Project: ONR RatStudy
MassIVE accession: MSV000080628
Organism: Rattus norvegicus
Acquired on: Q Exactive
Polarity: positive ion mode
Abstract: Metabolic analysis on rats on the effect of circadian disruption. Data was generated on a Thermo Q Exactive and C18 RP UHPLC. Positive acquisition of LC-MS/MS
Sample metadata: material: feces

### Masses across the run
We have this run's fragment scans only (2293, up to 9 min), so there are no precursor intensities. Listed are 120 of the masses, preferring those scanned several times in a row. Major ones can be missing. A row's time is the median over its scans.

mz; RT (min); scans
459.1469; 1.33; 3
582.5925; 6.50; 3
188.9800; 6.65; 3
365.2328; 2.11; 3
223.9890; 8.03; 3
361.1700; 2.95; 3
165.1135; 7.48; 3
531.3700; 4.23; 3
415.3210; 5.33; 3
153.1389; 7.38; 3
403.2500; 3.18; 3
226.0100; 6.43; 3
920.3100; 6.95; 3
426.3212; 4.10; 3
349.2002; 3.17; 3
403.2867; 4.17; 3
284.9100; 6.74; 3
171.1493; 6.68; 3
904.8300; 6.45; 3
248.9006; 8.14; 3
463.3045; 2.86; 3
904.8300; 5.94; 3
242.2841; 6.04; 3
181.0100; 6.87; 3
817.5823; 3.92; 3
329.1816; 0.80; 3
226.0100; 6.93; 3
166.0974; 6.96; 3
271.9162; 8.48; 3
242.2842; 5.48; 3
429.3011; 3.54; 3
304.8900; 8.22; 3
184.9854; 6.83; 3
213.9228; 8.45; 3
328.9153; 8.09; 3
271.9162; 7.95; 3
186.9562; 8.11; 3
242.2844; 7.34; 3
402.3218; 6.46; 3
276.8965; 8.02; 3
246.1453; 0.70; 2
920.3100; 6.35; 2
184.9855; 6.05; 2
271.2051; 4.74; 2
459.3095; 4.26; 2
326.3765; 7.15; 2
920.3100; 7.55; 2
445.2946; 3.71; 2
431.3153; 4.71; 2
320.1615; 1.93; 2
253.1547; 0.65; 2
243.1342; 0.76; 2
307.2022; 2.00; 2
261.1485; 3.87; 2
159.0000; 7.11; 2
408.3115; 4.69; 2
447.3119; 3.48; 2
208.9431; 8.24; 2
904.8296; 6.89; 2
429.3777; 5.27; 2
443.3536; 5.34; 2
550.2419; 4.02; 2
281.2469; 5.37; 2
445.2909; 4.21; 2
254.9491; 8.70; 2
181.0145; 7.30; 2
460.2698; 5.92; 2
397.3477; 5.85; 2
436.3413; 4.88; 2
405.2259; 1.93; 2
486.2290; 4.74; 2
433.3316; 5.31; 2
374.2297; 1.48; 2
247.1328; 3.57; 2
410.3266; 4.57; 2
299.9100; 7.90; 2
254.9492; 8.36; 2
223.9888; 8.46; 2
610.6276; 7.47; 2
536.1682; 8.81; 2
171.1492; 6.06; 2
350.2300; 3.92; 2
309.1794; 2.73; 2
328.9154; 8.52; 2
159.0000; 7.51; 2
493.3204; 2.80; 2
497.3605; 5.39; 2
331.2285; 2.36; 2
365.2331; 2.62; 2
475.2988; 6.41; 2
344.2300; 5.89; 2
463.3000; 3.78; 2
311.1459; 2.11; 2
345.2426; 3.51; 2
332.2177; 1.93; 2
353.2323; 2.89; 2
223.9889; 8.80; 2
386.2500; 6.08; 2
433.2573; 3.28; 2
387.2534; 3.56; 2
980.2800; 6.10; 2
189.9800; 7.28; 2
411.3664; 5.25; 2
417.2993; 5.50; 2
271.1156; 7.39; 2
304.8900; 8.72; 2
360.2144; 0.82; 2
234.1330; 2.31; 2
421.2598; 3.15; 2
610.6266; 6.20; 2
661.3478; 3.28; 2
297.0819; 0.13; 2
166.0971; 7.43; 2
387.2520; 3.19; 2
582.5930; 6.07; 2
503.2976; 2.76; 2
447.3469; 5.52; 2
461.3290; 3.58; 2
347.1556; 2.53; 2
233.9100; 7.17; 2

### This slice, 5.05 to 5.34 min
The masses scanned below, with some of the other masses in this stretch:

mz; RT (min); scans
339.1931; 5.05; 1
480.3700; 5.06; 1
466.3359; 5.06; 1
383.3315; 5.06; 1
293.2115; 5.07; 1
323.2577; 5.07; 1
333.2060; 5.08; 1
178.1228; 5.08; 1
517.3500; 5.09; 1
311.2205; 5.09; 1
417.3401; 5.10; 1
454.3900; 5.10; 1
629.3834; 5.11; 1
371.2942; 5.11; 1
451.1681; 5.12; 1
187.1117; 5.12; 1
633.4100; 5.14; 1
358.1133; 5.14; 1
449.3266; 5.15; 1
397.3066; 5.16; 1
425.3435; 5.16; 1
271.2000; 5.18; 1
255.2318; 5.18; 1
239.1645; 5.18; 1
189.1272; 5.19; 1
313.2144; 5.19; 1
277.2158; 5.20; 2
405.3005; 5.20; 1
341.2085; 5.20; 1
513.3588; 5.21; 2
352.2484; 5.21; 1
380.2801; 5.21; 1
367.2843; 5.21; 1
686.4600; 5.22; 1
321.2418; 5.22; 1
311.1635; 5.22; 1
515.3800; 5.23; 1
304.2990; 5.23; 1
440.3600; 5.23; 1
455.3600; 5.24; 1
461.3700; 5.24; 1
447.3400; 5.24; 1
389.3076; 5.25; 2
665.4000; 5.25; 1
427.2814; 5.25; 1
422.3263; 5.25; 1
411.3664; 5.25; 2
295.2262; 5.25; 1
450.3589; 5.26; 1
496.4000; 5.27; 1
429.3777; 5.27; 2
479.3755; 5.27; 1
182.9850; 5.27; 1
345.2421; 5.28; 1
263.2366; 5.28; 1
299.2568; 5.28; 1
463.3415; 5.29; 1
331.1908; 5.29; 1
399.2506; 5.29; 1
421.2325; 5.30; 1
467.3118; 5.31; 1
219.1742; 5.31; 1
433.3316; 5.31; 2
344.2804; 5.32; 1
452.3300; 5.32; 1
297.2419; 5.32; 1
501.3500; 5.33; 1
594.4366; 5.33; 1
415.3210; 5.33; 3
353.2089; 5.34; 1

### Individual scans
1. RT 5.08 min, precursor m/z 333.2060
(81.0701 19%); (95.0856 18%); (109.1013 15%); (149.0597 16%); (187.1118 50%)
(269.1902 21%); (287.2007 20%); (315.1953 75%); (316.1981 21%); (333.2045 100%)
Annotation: C20H29O4+; most likely C20H28O4 as [M+H]+. No structure assigned. Confidence 0.82.
Fragment ions:
- m/z 333.2045 C20H29O4+ precursor
- m/z 315.1953 C20H27O3+
- m/z 287.2007 C19H27O2+
- m/z 269.1902 C19H25O+
- m/z 187.1118 C13H15O+
- m/z 149.0597 C9H9O2+
- m/z 109.1013 C8H13+
- m/z 95.0856 C7H11+
- m/z 81.0701 C6H9+

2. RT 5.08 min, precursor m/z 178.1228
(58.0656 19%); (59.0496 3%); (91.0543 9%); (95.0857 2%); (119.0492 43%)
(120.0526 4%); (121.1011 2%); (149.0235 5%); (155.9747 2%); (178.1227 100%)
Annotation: Composition C11H16NO+; not identified further. Confidence 1.00.
Ranked candidates for C11H16NO [M]+:
- (3-formylphenyl)methyl-trimethylazanium, C[N+](C)(C)Cc1cccc(C=O)c1 (0.31)
- (2-formylphenyl)methyl-trimethylazanium, C[N+](C)(C)Cc1ccccc1C=O (0.27)
- trimethyl(phenacyl)azanium, C[N+](C)(C)CC(=O)c1ccccc1 (0.16)
- (4-formylphenyl)methyl-trimethylazanium, C[N+](C)(C)Cc1ccc(C=O)cc1 (0.04)
- not listed (0.22)
Fragment ions:
- m/z 178.1227 C11H16NO+ precursor
- m/z 119.0492 C8H7O+
- m/z 95.0857 C7H11+
- m/z 91.0543 C7H7+
- m/z 59.0496 C3H7O+
- m/z 58.0656 C3H8N+

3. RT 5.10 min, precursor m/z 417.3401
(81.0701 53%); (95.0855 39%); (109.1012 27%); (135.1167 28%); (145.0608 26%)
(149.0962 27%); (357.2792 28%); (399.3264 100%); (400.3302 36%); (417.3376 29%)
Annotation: Composition C27H45O3+; not identified further. Confidence 1.00. Class: Steroids and steroid derivatives.
Fragment ions:
- m/z 417.3376 C27H45O3+ precursor
- m/z 399.3264 C27H43O2+
- m/z 357.2792 C24H37O2+
- m/z 149.0962 C10H13O+
- m/z 135.1167 C10H15+
- m/z 109.1012 C8H13+
- m/z 95.0855 C7H11+
- m/z 81.0701 C6H9+

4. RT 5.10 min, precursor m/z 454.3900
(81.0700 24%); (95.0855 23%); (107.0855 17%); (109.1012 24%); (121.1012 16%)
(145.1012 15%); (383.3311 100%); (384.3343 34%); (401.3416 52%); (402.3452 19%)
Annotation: [M+NH4]+ of C27H48O4: 5beta-cholestane-3alpha,7alpha,12alpha,26-tetrol, CC(CO)CCCC(C)C1CCC2C3C(O)CC4CC(O)CCC4(C)C3CC(O)C12C, or an isomer much like it. Confidence 0.91.
Ranked candidates for C27H48O4 [M+NH4]+:
- 5beta-cholestane-3alpha,7alpha,12alpha,26-tetrol, CC(CO)CCCC(C)C1CCC2C3C(O)CC4CC(O)CCC4(C)C3CC(O)C12C (0.41)
- 5beta-Cholestane-3alpha,7alpha,12alpha,23-tetrol, CC(C)CC(O)CC(C)C1CCC2C3C(O)CC4CC(O)CCC4(C)C3CC(O)C12C (0.05)
- Cholestane-3,7,12,25-tetrol, CC(CCCC(C)(C)O)C1CCC2C3C(O)CC4CC(O)CCC4(C)C3CC(O)C12C (0.04)
- 5alpha-Cholestane-3alpha,7alpha,16alpha,26-tetrol, CC(CO)CCCC(C)C1C(O)CC2C3C(O)CC4CC(O)CCC4(C)C3CCC21C (0.04)
- 5beta-cholestane-3alpha,7alpha,12alpha,24-tetrol, CC(C)C(O)CCC(C)C1CCC2C3C(O)CC4CC(O)CCC4(C)C3CC(O)C12C (0.03)
- not listed (0.43)
Fragment ions:
- m/z 401.3416 C27H45O2+
- m/z 383.3311 C27H43O+
- m/z 145.1012 C11H13+
- m/z 109.1012 C8H13+
- m/z 107.0855 C8H11+
- m/z 95.0855 C7H11+
- m/z 81.0700 C6H9+

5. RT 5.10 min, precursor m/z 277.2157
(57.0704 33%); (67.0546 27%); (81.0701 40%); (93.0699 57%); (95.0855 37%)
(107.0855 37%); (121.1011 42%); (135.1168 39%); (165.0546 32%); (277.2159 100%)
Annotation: Composition C18H29O2+; not identified further. Confidence 1.00.
Fragment ions:
- m/z 277.2159 C18H29O2+ precursor
- m/z 135.1168 C10H15+
- m/z 107.0855 C8H11+
- m/z 95.0855 C7H11+
- m/z 93.0699 C7H9+
- m/z 81.0701 C6H9+
- m/z 67.0546 C5H7+
- m/z 57.0704 C4H9+

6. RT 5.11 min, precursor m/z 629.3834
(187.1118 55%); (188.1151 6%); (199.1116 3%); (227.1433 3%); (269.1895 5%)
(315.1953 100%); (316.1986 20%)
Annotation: Composition C40H53O6+; not identified further. Confidence 0.96.
Fragment ions:
- m/z 315.1953 C20H27O3+
- m/z 269.1895 C19H25O+
- m/z 187.1118 C13H15O+

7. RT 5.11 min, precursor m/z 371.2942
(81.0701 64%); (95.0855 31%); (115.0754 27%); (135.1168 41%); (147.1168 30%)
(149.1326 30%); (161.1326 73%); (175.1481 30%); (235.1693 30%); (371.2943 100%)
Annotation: Composition C25H39O2+; not identified further. Confidence 1.00. Class: Steroids and steroid derivatives.
Fragment ions:
- m/z 371.2943 C25H39O2+ precursor
- m/z 235.1693 C15H23O2+
- m/z 175.1481 C13H19+
- m/z 161.1326 C12H17+
- m/z 149.1326 C11H17+
- m/z 147.1168 C11H15+
- m/z 135.1168 C10H15+
- m/z 115.0754 C6H11O2+
- m/z 95.0855 C7H11+
- m/z 81.0701 C6H9+

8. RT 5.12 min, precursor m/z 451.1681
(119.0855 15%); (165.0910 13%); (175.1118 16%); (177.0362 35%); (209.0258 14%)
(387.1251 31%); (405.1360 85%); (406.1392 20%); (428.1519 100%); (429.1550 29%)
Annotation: By mass alone: 119.0855 C9H11+. Formula: undetermined. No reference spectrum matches.

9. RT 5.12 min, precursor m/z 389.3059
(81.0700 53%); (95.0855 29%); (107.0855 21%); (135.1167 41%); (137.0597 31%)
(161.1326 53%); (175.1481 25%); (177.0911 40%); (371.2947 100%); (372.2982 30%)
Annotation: Composition C25H41O3+; not identified further. Confidence 1.00.
Fragment ions:
- m/z 371.2947 C25H39O2+
- m/z 177.0911 C11H13O2+
- m/z 175.1481 C13H19+
- m/z 161.1326 C12H17+
- m/z 137.0597 C8H9O2+
- m/z 135.1167 C10H15+
- m/z 107.0855 C8H11+
- m/z 95.0855 C7H11+
- m/z 81.0700 C6H9+

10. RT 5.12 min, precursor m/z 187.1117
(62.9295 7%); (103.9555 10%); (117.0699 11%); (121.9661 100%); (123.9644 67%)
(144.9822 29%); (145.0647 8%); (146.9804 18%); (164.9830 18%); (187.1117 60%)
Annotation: Best ion formula, uncertain: C13H15O+. The call may need more than this one scan. Some main peaks are unassigned, so the spectrum may be mixed.

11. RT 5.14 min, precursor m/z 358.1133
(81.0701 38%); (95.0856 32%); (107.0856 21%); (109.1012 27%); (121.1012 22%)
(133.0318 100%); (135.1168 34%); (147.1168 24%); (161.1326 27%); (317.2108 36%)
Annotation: By mass alone: 161.1326 C12H17+, 147.1168 C11H15+, 135.1168 C10H15+, 109.1012 C8H13+, 107.0856 C8H11+, 95.0856 C7H11+, 81.0701 C6H9+. Formula: undetermined. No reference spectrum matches.

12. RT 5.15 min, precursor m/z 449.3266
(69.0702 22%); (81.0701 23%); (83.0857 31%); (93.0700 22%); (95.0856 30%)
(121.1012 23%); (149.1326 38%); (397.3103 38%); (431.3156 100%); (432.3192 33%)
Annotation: Best ion formula, uncertain: C27H45O5+. This ion alone may not settle the call. Confidence 0.88.
Fragment ions:
- m/z 431.3156 C27H43O4+
- m/z 149.1326 C11H17+
- m/z 95.0856 C7H11+
- m/z 93.0700 C7H9+
- m/z 83.0857 C6H11+
- m/z 81.0701 C6H9+
- m/z 69.0702 C5H9+

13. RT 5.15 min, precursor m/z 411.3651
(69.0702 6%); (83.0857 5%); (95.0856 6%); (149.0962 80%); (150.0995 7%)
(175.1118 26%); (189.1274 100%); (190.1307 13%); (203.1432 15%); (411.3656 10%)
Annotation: Tentatively CC(C)=CCCC(C)CCCC(C)=CCCC1(C)CCc2cc(C)c(C)c(C)c2O1 or a related isomer (C29H46O, [M+H]+). Confidence 0.51.
Ranked candidates:
- CC(C)=CCCC(C)CCCC(C)=CCCC1(C)CCc2cc(C)c(C)c(C)c2O1 as [M+H]+ (0.09)
- CC(C)=CCCC(C)CCCC(C)CCCC1(C)CCc2c(C)c(O)c(C)c(C)c2O1 as [M+H-H2O]+ (0.06)
- CC(C)=CCCC(C)CCCC(C)=CCCC1(C)CCc2c(C)cc(C)c(C)c2O1 as [M+H]+ (in silico) (0.03)
- not listed (0.82)
Fragment ions:
- m/z 411.3656 C29H47O+ precursor
- m/z 203.1432 C14H19O+
- m/z 189.1274 C13H17O+
- m/z 175.1118 C12H15O+
- m/z 149.0962 C10H13O+
- m/z 95.0856 C7H11+
- m/z 83.0857 C6H11+
- m/z 69.0702 C5H9+

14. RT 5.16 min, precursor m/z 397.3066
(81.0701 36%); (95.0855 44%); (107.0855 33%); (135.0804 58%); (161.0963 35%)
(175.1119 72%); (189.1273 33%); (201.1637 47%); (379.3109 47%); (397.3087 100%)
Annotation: Composition C27H41O2+; not identified further. Confidence 1.00. Class: Steroids and steroid derivatives.
Fragment ions:
- m/z 397.3087 C27H41O2+ precursor
- m/z 201.1637 C15H21+
- m/z 189.1273 C13H17O+
- m/z 175.1119 C12H15O+
- m/z 161.0963 C11H13O+
- m/z 135.0804 C9H11O+
- m/z 107.0855 C8H11+
- m/z 95.0855 C7H11+
- m/z 81.0701 C6H9+

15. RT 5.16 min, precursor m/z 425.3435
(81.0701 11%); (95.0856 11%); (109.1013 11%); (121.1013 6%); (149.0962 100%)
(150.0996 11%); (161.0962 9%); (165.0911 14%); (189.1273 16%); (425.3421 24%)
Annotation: Tentatively alpha-Tocotrienol, CC(C)=CCCC(C)=CCCC(C)=CCCC1(C)CCc2c(C)c(O)c(C)c(C)c2O1 or a related isomer (C29H44O2, [M+H]+). Confidence 0.51.
Ranked candidates for C29H44O2 [M+H]+:
- alpha-Tocotrienol, CC(C)=CCCC(C)=CCCC(C)=CCCC1(C)CCc2c(C)c(O)c(C)c(C)c2O1 (0.31)
- CC(=CCCC(C)=CCCC(C)=CCCC1(C)CCc2c(C)cc(C)c(C)c2O1)CO (in silico) (0.06)
- CC(C)C1=C2C3CCC4C(C)(CCC5C(C)(C)CCCC54C)C3CCC2(C=O)CC1=O (0.03)
- not listed (0.60)
Fragment ions:
- m/z 425.3421 C29H45O2+ precursor
- m/z 189.1273 C13H17O+
- m/z 165.0911 C10H13O2+
- m/z 161.0962 C11H13O+
- m/z 149.0962 C10H13O+
- m/z 109.1013 C8H13+
- m/z 95.0856 C7H11+
- m/z 81.0701 C6H9+

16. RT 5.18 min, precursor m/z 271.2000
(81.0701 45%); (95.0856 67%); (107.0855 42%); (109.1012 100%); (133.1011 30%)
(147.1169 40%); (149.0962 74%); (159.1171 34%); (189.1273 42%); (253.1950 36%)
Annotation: By mass alone: 109.1012 C8H13+, 107.0855 C8H11+, 95.0856 C7H11+, 81.0701 C6H9+. Tentative formulas, best first: C14H27N2O3+ 0.11. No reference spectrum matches.

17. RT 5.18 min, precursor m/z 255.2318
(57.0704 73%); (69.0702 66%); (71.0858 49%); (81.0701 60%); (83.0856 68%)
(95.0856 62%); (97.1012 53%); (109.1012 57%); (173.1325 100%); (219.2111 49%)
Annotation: Composition C16H31O2+; not identified further. Confidence 1.00. Class: Fatty Acyls.
Fragment ions:
- m/z 219.2111 C16H27+
- m/z 109.1012 C8H13+
- m/z 97.1012 C7H13+
- m/z 95.0856 C7H11+
- m/z 83.0856 C6H11+
- m/z 81.0701 C6H9+
- m/z 71.0858 C5H11+
- m/z 69.0702 C5H9+
- m/z 57.0704 C4H9+

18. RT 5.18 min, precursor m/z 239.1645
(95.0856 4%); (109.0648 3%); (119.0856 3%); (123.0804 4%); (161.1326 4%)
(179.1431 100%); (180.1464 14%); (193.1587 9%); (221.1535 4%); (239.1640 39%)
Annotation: Tentatively 3,4-Dimethyl-5-pentyl-2-furanpropanoic acid, CCCCCc1oc(CCC(=O)O)c(C)c1C or a related isomer (C14H22O3, [M+H]+). Confidence 0.55.
Ranked candidates for C14H22O3 [M+H]+:
- 3,4-Dimethyl-5-pentyl-2-furanpropanoic acid, CCCCCc1oc(CCC(=O)O)c(C)c1C (0.43)
- not listed (0.57)
Fragment ions:
- m/z 239.1640 C14H23O3+ precursor
- m/z 221.1535 C14H21O2+
- m/z 193.1587 C13H21O+
- m/z 179.1431 C12H19O+
- m/z 123.0804 C8H11O+

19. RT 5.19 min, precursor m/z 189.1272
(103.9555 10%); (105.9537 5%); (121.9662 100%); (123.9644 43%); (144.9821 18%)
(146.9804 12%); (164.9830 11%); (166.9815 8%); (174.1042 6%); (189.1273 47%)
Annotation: Composition C13H17O+; not identified further. This scan alone may not settle the call. Some main peaks are unassigned, so the spectrum may be mixed.

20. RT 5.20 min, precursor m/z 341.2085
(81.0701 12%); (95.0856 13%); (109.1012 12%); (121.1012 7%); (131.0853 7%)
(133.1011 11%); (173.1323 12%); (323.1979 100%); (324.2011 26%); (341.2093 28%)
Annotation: C20H30NaO3+; most likely C20H30O3 as [M+Na]+. No structure assigned. Confidence 0.81.
Ranked candidates for C20H30O3 [M+Na]+:
- 12-Hydroxyabietic acid, CC(C)C1=CC2=CCC3C(C)(C(=O)O)CCCC3(C)C2CC1O (0.06)
- (Ent-7alpha)-7-Hydroxy-8(14),15-pimaradien-19-oic acid, C=CC1(C)C=C2C(O)CC3C(C)(C(=O)O)CCCC3(C)C2CC1 (0.06)
- not listed (0.88)
Fragment ions:
- m/z 341.2093 C20H30NaO3+ precursor
- m/z 323.1979 C20H28NaO2+
- m/z 173.1323 C13H17+
- m/z 133.1011 C10H13+
- m/z 131.0853 C10H11+
- m/z 109.1012 C8H13+
- m/z 95.0856 C7H11+
- m/z 81.0701 C6H9+

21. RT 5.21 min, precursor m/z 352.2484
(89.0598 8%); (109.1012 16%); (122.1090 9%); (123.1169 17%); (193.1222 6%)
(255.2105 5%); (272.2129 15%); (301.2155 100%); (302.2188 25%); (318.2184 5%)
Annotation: Best ion formula, uncertain: C20H34NO4+.

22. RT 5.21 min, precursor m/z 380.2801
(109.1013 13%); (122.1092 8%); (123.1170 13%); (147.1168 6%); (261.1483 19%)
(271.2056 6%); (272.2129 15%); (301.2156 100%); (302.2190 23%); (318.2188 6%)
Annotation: C22H38NO4+; most likely C22H34O4 as [M+NH4]+. No structure assigned. Confidence 0.82. Class: Prenol lipids.
Fragment ions:
- m/z 301.2156 C20H29O2+
- m/z 272.2129 C19H28O+•
- m/z 271.2056 C19H27O+
- m/z 147.1168 C11H15+
- m/z 123.1170 C9H15+
- m/z 109.1013 C8H13+

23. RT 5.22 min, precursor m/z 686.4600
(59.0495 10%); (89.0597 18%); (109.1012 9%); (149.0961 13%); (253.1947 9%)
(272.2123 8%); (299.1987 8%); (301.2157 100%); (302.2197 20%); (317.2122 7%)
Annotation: By mass alone: 109.1012 C8H13+, 89.0597 C4H9O2+, 59.0495 C3H7O+. Often a marker: 89.0597 (polyethylene glycol unit); isomers are possible. Tentative formulas, best first: C40H64NO8+ 0.15. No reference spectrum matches.

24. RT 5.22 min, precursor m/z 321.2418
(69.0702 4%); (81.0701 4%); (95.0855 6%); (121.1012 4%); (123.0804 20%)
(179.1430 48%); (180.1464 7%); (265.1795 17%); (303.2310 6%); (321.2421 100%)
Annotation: A weak lead: FA 20:4;O, C20H32O3, [M+H]+. Confidence 0.53.
Fragment ions:
- m/z 321.2421 C20H33O3+ precursor
- m/z 303.2310 C20H31O2+
- m/z 265.1795 C16H25O3+
- m/z 179.1430 C12H19O+
- m/z 123.0804 C8H11O+
- m/z 95.0855 C7H11+
- m/z 81.0701 C6H9+
- m/z 69.0702 C5H9+

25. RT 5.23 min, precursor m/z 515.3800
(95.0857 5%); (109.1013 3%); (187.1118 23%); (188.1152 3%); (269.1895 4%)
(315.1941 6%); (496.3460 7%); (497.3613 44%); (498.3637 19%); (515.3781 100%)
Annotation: By mass alone: 109.1013 C8H13+, 95.0857 C7H11+. Formula: undetermined. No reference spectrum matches.

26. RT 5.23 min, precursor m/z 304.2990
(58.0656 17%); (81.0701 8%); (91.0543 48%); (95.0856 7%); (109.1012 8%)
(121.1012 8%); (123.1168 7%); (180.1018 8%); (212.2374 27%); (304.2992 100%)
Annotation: Best ion formula, uncertain: C21H38N+. This scan alone may not settle the call. Confidence 0.83.
Ranked candidates:
- Benzododecinium, CCCCCCCCCCCC[N+](C)(C)Cc1ccccc1 as [M]+ (0.08)
- CCC1CCC2C3CCC4CC(N)CCC4(C)C3CCC12C as [M+H]+ (0.03)
- not listed (0.89)
Fragment ions:
- m/z 304.2992 C21H38N+ precursor
- m/z 212.2374 C14H30N+
- m/z 123.1168 C9H15+
- m/z 109.1012 C8H13+
- m/z 95.0856 C7H11+
- m/z 91.0543 C7H7+
- m/z 81.0701 C6H9+
- m/z 58.0656 C3H8N+

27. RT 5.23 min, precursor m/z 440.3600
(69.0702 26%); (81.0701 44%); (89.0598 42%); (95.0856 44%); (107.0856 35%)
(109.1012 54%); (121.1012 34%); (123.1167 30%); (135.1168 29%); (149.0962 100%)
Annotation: C22H50NO7+; most likely C22H46O7 as [M+NH4]+. No structure assigned. This scan alone may not settle the call. Confidence 0.88.
Ranked candidates for C22H46O7 [M+NH4]+:
- CCCCCCCCCCOCCOCCOCCOCCOCCOCCO (0.37)
- CC(C)CCCCCCCOCCOCCOCCOCCOCCOCCO (0.05)
- not listed (0.58)
Fragment ions:
- m/z 149.0962 C10H13O+
- m/z 135.1168 C10H15+
- m/z 123.1167 C9H15+
- m/z 109.1012 C8H13+
- m/z 107.0856 C8H11+
- m/z 95.0856 C7H11+
- m/z 89.0598 C4H9O2+
- m/z 81.0701 C6H9+
- m/z 69.0702 C5H9+

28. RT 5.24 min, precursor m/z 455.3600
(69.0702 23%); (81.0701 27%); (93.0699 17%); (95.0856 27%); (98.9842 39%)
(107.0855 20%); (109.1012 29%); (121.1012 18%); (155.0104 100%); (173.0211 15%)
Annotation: Best ion formula, uncertain: C23H51O8+. This ion alone may not settle the call. Confidence 0.53.
Fragment ions:
- m/z 109.1012 C8H13+
- m/z 107.0855 C8H11+
- m/z 95.0856 C7H11+
- m/z 93.0699 C7H9+
- m/z 81.0701 C6H9+
- m/z 69.0702 C5H9+

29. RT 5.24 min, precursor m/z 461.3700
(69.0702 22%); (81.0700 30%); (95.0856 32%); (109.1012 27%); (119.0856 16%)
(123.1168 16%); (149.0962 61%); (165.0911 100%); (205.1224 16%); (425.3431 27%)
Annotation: By mass alone: 123.1168 C9H15+, 119.0856 C9H11+, 109.1012 C8H13+, 95.0856 C7H11+, 81.0700 C6H9+, 69.0702 C5H9+. Formula: undetermined. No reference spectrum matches.

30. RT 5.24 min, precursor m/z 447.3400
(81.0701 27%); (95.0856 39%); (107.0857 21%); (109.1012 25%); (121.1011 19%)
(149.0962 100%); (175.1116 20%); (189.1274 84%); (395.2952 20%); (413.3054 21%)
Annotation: By mass alone: 109.1012 C8H13+, 107.0857 C8H11+, 95.0856 C7H11+, 81.0701 C6H9+. Formula: undetermined. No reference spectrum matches.

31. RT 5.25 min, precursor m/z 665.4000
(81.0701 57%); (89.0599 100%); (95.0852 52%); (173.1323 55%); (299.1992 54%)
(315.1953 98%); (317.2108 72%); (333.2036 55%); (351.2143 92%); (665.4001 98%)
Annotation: Possibly a dimer of the ion at 333.2036. By mass alone: 173.1323 C13H17+, 95.0852 C7H11+, 89.0599 C4H9O2+, 81.0701 C6H9+. Often a marker: 89.0599 (polyethylene glycol unit); isomers are possible. Formula: undetermined. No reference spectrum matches.

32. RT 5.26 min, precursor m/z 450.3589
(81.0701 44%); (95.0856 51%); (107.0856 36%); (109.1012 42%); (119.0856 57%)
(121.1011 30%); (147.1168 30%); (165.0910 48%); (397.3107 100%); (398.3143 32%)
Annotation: Best ion formula, uncertain: C27H48NO4+. Confidence 0.61.
Fragment ions:
- m/z 397.3107 C27H41O2+
- m/z 165.0910 C10H13O2+
- m/z 147.1168 C11H15+
- m/z 119.0856 C9H11+
- m/z 109.1012 C8H13+
- m/z 107.0856 C8H11+
- m/z 95.0856 C7H11+
- m/z 81.0701 C6H9+

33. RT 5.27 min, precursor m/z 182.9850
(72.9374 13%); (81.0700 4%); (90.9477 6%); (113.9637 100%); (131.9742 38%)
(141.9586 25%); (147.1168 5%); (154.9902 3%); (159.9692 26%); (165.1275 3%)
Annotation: Reads as inorganic or metal-containing ion. Confidence 0.80.

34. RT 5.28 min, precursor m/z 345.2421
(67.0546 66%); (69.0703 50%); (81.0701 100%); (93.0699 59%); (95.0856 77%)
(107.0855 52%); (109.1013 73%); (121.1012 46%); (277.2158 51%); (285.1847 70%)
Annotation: Best ion formula, uncertain: C22H33O3+. Confidence 0.80.
Fragment ions:
- m/z 285.1847 C19H25O2+
- m/z 277.2158 C18H29O2+
- m/z 109.1013 C8H13+
- m/z 107.0855 C8H11+
- m/z 95.0856 C7H11+
- m/z 93.0699 C7H9+
- m/z 81.0701 C6H9+
- m/z 69.0703 C5H9+
- m/z 67.0546 C5H7+

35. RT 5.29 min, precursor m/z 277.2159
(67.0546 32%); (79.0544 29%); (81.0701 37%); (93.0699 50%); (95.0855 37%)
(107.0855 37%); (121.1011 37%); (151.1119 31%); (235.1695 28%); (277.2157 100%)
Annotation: Composition C18H29O2+; not identified further. Confidence 1.00.
Fragment ions:
- m/z 277.2157 C18H29O2+ precursor
- m/z 235.1695 C15H23O2+
- m/z 151.1119 C10H15O+
- m/z 107.0855 C8H11+
- m/z 95.0855 C7H11+
- m/z 93.0699 C7H9+
- m/z 81.0701 C6H9+
- m/z 79.0544 C6H7+
- m/z 67.0546 C5H7+

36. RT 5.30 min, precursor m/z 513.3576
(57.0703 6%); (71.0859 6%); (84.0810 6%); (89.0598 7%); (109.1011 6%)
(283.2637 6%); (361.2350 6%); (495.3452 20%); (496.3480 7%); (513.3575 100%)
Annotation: Neutral losses: H2O to 495.3452. By mass alone: 109.1011 C8H13+, 89.0598 C4H9O2+, 84.0810 C5H10N+, 71.0859 C5H11+, 57.0703 C4H9+. Often a marker: 89.0598 (polyethylene glycol unit), 84.0810 (lysine or pipecolate immonium); isomers are possible. Formula: undetermined. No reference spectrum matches.

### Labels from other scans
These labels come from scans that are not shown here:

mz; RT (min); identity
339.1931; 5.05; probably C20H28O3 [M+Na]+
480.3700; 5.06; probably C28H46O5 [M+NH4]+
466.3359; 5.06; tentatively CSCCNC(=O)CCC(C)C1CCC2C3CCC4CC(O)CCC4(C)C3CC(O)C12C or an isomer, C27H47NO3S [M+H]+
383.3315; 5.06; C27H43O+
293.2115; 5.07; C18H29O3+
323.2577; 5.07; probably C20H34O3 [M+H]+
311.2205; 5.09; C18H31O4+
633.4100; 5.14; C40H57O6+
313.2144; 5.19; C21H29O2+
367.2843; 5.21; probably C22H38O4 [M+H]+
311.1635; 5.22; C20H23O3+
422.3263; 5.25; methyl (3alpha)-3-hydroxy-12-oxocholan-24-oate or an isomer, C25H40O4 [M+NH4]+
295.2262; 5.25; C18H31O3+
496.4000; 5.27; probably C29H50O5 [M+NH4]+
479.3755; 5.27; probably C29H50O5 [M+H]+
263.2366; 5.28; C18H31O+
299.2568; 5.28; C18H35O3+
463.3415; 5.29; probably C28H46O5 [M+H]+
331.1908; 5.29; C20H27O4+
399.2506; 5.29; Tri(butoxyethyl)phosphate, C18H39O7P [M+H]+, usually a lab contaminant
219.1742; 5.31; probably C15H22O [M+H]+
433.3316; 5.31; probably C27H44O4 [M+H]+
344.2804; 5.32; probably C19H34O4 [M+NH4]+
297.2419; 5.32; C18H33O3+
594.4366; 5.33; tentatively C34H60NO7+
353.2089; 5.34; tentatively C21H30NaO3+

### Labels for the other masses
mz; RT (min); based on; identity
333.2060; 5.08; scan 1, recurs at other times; probably C20H28O4 [M+H]+ (perhaps background, or a peak's tail)
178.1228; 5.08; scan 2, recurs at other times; C11H16NO+ (perhaps background, or a peak's tail)
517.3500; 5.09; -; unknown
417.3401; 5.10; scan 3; C27H45O3+
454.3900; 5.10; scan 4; 5beta-cholestane-3alpha,7alpha,12alpha,26-tetrol or an isomer, C27H48O4 [M+NH4]+
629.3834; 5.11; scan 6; C40H53O6+
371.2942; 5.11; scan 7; C25H39O2+
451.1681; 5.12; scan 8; unknown
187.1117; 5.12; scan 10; tentatively C13H15O+ (the spectrum may be mixed)
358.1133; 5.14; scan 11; unknown
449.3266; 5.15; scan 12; tentatively C27H45O5+
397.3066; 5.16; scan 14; C27H41O2+
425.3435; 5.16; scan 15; tentatively alpha-Tocotrienol or an isomer, C29H44O2 [M+H]+
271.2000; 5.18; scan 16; unknown
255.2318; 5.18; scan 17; C16H31O2+
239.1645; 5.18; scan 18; tentatively 3,4-Dimethyl-5-pentyl-2-furanpropanoic acid or an isomer, C14H22O3 [M+H]+
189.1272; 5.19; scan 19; probably C13H17O+ (the spectrum may be mixed)
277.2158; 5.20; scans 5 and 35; C18H29O2+
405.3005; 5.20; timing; probably [M+H]+ of the molecule that gives 422.3263 (C25H40O4)
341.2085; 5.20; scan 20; probably C20H30O3 [M+Na]+
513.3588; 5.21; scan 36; unknown
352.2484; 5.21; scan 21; tentatively C20H34NO4+
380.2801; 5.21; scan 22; probably C22H34O4 [M+NH4]+
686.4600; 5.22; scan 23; unknown
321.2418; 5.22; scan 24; tentatively FA 20:4;O, C20H32O3 [M+H]+
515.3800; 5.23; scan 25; unknown
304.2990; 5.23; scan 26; tentatively C21H38N+
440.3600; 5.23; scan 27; probably C22H46O7 [M+NH4]+
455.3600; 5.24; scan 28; tentatively C23H51O8+
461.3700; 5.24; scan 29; unknown
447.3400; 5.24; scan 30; unknown
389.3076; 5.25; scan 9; C25H41O3+
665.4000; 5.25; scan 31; unknown
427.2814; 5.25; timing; probably [M+Na]+ of the molecule that gives 422.3263 (C25H40O4)
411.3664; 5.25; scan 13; tentatively CC(C)=CCCC(C)CCCC(C)=CCCC1(C)CCc2cc(C)c(C)c(C)c2O1 or an isomer, C29H46O [M+H]+
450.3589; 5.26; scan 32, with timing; probably [M+NH4]+ of the molecule that gives 433.3316 (C27H44O4)
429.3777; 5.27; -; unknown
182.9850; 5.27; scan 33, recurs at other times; probably an inorganic or metal-containing ion (perhaps background, or a peak's tail)
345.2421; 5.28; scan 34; tentatively C22H33O3+
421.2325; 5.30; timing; probably [M+Na]+ of the molecule that gives 399.2506 (Tri(butoxyethyl)phosphate), usually a lab contaminant
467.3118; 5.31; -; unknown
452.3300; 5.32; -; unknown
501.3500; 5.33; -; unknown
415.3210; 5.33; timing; probably [M+H-H2O]+ of the molecule that gives 433.3316 (C27H44O4)

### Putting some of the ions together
- At 5.25 min, 3 masses probably come from one molecule, methyl (3alpha)-3-hydroxy-12-oxocholan-24-oate or an isomer (C25H40O4): 422.3263 [M+NH4]+, 405.3005 [M+H]+ and 427.2814 [M+Na]+.
- At 5.29 min, 2 masses probably come from one molecule, Tri(butoxyethyl)phosphate (C18H39O7P), usually a lab contaminant: 399.2506 [M+H]+ and 421.2325 [M+Na]+.
- At 5.31 min, 3 masses probably come from one molecule, C27H44O4: 433.3316 [M+H]+, 450.3589 [M+NH4]+ and 415.3210 [M+H-H2O]+.